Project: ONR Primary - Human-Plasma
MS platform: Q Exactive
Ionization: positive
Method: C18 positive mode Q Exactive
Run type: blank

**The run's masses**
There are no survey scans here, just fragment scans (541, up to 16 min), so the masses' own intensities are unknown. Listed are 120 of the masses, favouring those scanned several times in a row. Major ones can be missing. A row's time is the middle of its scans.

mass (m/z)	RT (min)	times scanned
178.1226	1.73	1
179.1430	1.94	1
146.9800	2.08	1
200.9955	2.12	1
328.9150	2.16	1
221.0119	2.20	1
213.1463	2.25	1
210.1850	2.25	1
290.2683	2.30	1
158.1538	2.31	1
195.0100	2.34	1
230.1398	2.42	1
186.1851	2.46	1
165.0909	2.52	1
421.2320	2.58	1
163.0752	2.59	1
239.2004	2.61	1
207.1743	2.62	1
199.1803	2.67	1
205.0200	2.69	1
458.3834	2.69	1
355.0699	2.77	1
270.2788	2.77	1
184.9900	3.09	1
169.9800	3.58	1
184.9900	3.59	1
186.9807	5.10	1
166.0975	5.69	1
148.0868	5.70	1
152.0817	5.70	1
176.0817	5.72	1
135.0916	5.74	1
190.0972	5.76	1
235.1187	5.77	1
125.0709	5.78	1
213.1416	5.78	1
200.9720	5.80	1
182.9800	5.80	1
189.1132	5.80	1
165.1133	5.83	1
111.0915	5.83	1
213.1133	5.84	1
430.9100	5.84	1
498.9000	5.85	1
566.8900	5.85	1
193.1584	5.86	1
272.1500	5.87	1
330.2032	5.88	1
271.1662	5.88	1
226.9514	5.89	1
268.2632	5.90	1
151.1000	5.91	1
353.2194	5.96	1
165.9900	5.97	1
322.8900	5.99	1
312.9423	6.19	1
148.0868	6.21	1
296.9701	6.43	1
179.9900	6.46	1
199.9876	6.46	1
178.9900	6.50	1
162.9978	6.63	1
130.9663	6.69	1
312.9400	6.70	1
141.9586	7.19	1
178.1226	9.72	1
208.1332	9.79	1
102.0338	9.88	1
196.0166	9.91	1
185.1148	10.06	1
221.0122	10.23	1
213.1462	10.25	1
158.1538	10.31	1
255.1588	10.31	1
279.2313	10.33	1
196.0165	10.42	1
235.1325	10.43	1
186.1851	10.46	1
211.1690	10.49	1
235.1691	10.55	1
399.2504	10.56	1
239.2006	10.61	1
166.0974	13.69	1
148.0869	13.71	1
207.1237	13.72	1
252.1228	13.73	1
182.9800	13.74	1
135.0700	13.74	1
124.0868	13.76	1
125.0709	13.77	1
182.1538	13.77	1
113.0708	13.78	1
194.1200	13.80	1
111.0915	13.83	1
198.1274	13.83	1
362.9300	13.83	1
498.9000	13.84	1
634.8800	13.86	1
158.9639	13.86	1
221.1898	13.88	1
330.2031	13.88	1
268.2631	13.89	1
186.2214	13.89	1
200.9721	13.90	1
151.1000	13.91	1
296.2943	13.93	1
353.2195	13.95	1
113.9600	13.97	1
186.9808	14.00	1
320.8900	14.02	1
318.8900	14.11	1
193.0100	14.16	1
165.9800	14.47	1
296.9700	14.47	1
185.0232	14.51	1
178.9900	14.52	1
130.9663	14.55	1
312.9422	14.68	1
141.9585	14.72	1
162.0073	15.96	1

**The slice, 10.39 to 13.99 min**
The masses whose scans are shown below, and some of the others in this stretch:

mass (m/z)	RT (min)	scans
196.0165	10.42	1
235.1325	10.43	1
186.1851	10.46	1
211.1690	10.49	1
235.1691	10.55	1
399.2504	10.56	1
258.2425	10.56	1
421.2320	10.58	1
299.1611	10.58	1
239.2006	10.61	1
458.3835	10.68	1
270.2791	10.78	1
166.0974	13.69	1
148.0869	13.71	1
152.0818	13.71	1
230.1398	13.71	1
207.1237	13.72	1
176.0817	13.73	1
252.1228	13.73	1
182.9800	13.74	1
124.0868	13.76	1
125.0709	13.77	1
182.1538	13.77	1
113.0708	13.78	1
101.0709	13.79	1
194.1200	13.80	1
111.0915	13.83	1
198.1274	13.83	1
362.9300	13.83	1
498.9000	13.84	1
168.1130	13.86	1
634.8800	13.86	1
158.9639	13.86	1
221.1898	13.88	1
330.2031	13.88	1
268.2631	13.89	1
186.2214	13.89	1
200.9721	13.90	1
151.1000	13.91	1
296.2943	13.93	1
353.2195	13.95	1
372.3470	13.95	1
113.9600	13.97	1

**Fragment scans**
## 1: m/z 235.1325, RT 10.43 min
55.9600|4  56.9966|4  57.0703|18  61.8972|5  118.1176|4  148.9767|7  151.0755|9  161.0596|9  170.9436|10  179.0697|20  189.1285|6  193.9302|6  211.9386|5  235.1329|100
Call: Ion formula C14H19O3+; adduct and structure open.
Fragment ions: 56.9966 C2HO2+; 57.0703 C4H9+; 151.0755 C9H11O2+ loss of C5H8O; 161.0596 C10H9O2+ loss of C4H10O; 179.0697 C10H11O3+ loss of C4H8; 235.1329 precursor

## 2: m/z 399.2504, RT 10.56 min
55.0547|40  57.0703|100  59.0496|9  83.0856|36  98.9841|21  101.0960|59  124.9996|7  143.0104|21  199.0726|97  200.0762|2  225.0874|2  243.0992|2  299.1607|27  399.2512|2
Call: [M+H]+ of C18H39O7P; best candidate, uncertain: Tri(butoxyethyl)phosphate, CCCCOCCOP(=O)(OCCOCCCC)OCCOCCCC. Class: Organic phosphoric acids and derivatives.
Fragment ions: 55.0547 C4H7+; 57.0703 C4H9+; 59.0496 C3H7O+; 83.0856 C6H11+; 98.9841 H4O4P+; 101.0960 C6H13O+; 124.9996 C2H6O4P+; 143.0104 C2H8O5P+; 199.0726 C6H16O5P+; 299.1607 C12H28O6P+; 399.2512 precursor
Ranked candidates for C18H39O7P [M+H]+: 51% Tri(butoxyethyl)phosphate, CCCCOCCOP(=O)(OCCOCCCC)OCCOCCCC; 49% other

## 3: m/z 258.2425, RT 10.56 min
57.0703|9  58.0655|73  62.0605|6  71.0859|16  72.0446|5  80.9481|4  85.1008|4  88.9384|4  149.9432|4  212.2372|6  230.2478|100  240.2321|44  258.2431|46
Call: Likely formula C15H31NO2 ([M+H]+, ion C15H32NO2+).
Fragment ions: 57.0703 C4H9+; 58.0655 C3H8N+; 62.0605 C2H8NO+; 71.0859 C5H11+; 72.0446 C3H6NO+; 85.1008 C6H13+; 212.2372 C14H30N+ loss of CH2O2; 230.2478 C14H32NO+ loss of CO; 240.2321 C15H30NO+ loss of H2O; 258.2431 precursor
Ranked candidates for C15H31NO2 [M+H]+: 20% CCCCCCCCCCCCN(C=O)CCO (in silico); 80% other

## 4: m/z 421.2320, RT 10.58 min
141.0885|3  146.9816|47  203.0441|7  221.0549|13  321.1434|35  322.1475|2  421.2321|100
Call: Elutes with scan 2, and together they fit one molecule, C18H39O7P, as [M+H]+ there and [M+Na]+ here. That would make the ion C18H39NaO7P+.
Fragment ions: 141.0885 C6H14NaO2+; 146.9816 C2H5NaO4P+; 203.0441 C6H13NaO4P+; 221.0549 C6H15NaO5P+; 321.1434 C12H27NaO6P+; 421.2321 precursor
Ranked candidates for C18H39O7P [M+Na]+: 10% Tri(butoxyethyl)phosphate, CCCCOCCOP(=O)(OCCOCCCC)OCCOCCCC; 90% other

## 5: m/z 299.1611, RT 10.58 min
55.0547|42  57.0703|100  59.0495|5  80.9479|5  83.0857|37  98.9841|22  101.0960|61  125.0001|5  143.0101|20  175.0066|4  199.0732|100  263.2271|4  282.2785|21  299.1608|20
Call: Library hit: Bis(2-butoxyethyl) hydrogen phosphate; C12H27O6P; [M+H]+; CCCCOCCOP(=O)(O)OCCOCCCC.
Fragment ions: 55.0547 C4H7+; 57.0703 C4H9+; 59.0495 C3H7O+; 83.0857 C6H11+; 98.9841 H4O4P+; 101.0960 C6H13O+; 143.0101 C2H8O5P+; 199.0732 C6H16O5P+; 299.1608 precursor

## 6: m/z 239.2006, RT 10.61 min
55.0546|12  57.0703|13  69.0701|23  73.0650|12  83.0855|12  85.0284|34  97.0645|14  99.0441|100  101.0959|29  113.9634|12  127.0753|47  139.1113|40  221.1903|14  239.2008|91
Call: Ion formula C15H27O2+; adduct and structure open.
Fragment ions: 55.0546 C4H7+; 57.0703 C4H9+; 69.0701 C5H9+; 73.0650 C4H9O+; 83.0855 C6H11+; 85.0284 C4H5O2+; 97.0645 C6H9O+; 99.0441 C5H7O2+; 101.0959 C6H13O+; 127.0753 C7H11O2+; 139.1113 C9H15O+; 221.1903 C15H25O+ loss of H2O; 239.2008 precursor

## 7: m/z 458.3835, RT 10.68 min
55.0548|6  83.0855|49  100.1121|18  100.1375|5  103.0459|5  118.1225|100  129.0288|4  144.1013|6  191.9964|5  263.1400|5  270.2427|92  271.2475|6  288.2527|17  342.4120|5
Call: Ion formula C26H52NO5+; adduct and structure open. Class: Fatty Acyls.
Fragment ions: 55.0548 C4H7+; 83.0855 C6H11+; 100.1121 C6H14N+; 118.1225 C6H16NO+; 144.1013 C7H14NO2+; 270.2427 C16H32NO2+; 288.2527 C16H34NO3+

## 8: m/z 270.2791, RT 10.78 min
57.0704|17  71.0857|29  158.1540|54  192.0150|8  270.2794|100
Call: Likely formula C17H35NO ([M+H]+, ion C17H36NO+).
Fragment ions: 57.0704 C4H9+; 71.0857 C5H11+; 158.1540 C9H20NO+; 270.2794 precursor
Ranked candidates for C17H35NO [M+H]+: 20% N,N-bis(2-ethylhexyl)formamide, CCCCC(CC)CN(C=O)CC(CC)CCCC; 6% N,N-dioctylformamide, CCCCCCCCN(C=O)CCCCCCCC; 4% N-octylnonanamide, CCCCCCCCNC(=O)CCCCCCCC; 70% other

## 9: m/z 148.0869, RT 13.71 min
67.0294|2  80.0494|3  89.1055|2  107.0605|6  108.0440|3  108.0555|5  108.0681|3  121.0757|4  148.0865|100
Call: Ion formula C8H10N3+; adduct and structure open. May be an in-source fragment.
Fragment ions: 67.0294 C3H3N2+ loss of C5H7N; 80.0494 C5H6N+ loss of C3H4N2; 107.0605 C6H7N2+ loss of C2H3N; 108.0555 C5H6N3+ loss of C3H4; 108.0681 C6H8N2+•; 121.0757 C7H9N2+ loss of HCN; 148.0865 precursor

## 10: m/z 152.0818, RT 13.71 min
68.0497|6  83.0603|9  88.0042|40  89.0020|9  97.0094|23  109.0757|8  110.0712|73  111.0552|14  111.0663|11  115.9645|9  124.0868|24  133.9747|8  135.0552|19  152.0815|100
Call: Ion formula C7H10N3O+; adduct and structure open.
Fragment ions: 68.0497 C4H6N+ loss of C3H4N2O; 83.0603 C4H7N2+ loss of C3H3NO; 109.0757 C6H9N2+ loss of HNCO; 110.0712 C5H8N3+ loss of C2H2O; 111.0552 C5H7N2O+ loss of C2H3N; 124.0868 C6H10N3+ loss of CO; 135.0552 C7H7N2O+ loss of NH3; 152.0815 precursor

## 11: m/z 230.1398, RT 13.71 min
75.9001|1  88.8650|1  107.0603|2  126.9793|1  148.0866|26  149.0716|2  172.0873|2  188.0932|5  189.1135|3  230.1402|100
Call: Ion formula C12H16N5+; adduct and structure open.
Fragment ions: 107.0603 C6H7N2+; 148.0866 C8H10N3+ loss of C4H6N2; 172.0873 C10H10N3+ loss of C2H6N2; 188.0932 C9H10N5+ loss of C3H6; 189.1135 C10H13N4+ loss of C2H3N; 230.1402 precursor

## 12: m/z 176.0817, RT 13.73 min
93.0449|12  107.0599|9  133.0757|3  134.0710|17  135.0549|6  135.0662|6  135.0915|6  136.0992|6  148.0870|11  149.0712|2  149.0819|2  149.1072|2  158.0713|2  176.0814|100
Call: Ion formula C9H10N3O+; adduct and structure open.
Fragment ions: 93.0449 C5H5N2+ loss of C4H5NO; 107.0599 C6H7N2+ loss of C3H3NO; 133.0757 C8H9N2+ loss of HNCO; 134.0710 C7H8N3+ loss of C2H2O; 135.0549 C7H7N2O+ loss of C2H3N; 148.0870 C8H10N3+ loss of CO; 149.0712 C8H9N2O+ loss of HCN; 158.0713 C9H8N3+ loss of H2O; 176.0814 precursor

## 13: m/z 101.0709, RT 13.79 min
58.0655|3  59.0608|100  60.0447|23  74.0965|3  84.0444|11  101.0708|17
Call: Likely formula C4H8N2O ([M+H]+, ion C4H9N2O+). Class: Carboxylic acids and derivatives.
Fragment ions: 59.0608 C2H7N2+ loss of C2H2O; 60.0447 C2H6NO+ loss of C2H3N; 84.0444 C4H6NO+ loss of NH3; 101.0708 precursor
Ranked candidates for C4H8N2O [M+H]+: 20% N-(1-aminoethylidene)acetamide, CC(=O)N=C(C)N; 5% N-(methyliminomethyl)acetamide, CN=CNC(C)=O; 75% other

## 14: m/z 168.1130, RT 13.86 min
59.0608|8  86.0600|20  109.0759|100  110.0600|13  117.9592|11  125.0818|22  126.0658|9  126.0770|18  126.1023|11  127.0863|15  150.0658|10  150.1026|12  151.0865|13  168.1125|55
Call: Likely formula C8H13N3O ([M+H]+, ion C8H14N3O+).
Fragment ions: 59.0608 C2H7N2+; 86.0600 C4H8NO+ loss of C4H6N2; 109.0759 C6H9N2+ loss of C2H5NO; 110.0600 C6H8NO+ loss of C2H6N2; 126.0658 C5H8N3O+ loss of C3H6; 126.1023 C6H12N3+ loss of C2H2O; 127.0863 C6H11N2O+ loss of C2H3N; 150.1026 C8H12N3+ loss of H2O; 151.0865 C8H11N2O+ loss of NH3; 168.1125 precursor

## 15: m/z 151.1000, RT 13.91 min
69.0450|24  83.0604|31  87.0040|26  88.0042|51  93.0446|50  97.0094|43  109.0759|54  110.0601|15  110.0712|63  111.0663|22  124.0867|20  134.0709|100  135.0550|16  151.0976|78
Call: Ion formula C7H11N4+; adduct and structure open.
Fragment ions: 69.0450 C3H5N2+ loss of C4H6N2; 83.0604 C4H7N2+ loss of C3H4N2; 93.0446 C5H5N2+ loss of C2H6N2; 109.0759 C6H9N2+ loss of CH2N2; 110.0712 C5H8N3+ loss of C2H3N; 111.0663 C4H7N4+ loss of C3H4; 124.0867 C6H10N3+ loss of HCN; 134.0709 C7H8N3+ loss of NH3; 151.0976 precursor

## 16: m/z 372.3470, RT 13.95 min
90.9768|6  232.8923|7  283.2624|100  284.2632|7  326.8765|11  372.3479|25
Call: Ion formula C22H46NO3+; adduct and structure open.
Fragment ions: 283.2624 C18H35O2+ loss of C4H11NO; 372.3479 precursor

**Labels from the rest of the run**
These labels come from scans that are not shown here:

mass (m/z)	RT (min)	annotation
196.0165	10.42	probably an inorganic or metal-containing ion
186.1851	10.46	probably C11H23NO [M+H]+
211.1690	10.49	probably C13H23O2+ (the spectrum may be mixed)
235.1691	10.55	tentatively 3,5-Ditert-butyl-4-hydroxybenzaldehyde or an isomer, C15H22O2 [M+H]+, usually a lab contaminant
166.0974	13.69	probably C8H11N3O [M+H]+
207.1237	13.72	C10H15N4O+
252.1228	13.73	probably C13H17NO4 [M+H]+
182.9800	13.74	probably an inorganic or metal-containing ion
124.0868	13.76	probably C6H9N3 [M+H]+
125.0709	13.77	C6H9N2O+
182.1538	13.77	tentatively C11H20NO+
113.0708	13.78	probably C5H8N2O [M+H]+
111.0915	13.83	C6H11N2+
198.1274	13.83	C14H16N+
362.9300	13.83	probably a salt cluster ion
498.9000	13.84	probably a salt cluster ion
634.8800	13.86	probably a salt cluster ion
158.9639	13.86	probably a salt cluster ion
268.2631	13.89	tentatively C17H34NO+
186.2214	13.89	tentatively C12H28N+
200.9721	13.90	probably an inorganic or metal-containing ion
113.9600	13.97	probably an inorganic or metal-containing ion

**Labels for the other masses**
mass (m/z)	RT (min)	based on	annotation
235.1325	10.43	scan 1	C14H19O3+
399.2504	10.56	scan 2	tentatively Tri(butoxyethyl)phosphate, C18H39O7P [M+H]+, usually a lab contaminant
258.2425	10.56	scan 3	probably C15H31NO2 [M+H]+
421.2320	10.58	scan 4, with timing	probably [M+Na]+ of the molecule that gives 399.2504 (tentatively Tri(butoxyethyl)phosphate), usually a lab contaminant
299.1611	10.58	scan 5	putatively Bis(2-butoxyethyl) hydrogen phosphate, C12H27O6P [M+H]+, usually a lab contaminant
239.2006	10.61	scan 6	C15H27O2+
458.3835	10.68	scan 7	C26H52NO5+
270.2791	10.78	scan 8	probably C17H35NO [M+H]+
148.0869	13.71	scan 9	C8H10N3+
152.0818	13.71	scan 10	C7H10N3O+
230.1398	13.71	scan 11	C12H16N5+
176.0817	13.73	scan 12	C9H10N3O+
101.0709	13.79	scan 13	probably C4H8N2O [M+H]+
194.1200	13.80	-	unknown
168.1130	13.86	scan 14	probably C8H13N3O [M+H]+
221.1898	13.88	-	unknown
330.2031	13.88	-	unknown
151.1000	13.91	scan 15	C7H11N4+
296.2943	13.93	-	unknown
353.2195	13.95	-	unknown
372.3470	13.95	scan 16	C22H46NO3+

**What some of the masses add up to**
- At 10.56 min, 2 masses probably come from one molecule, tentatively Tri(butoxyethyl)phosphate (C18H39O7P), usually a lab contaminant: 399.2504 [M+H]+ and 421.2320 [M+Na]+.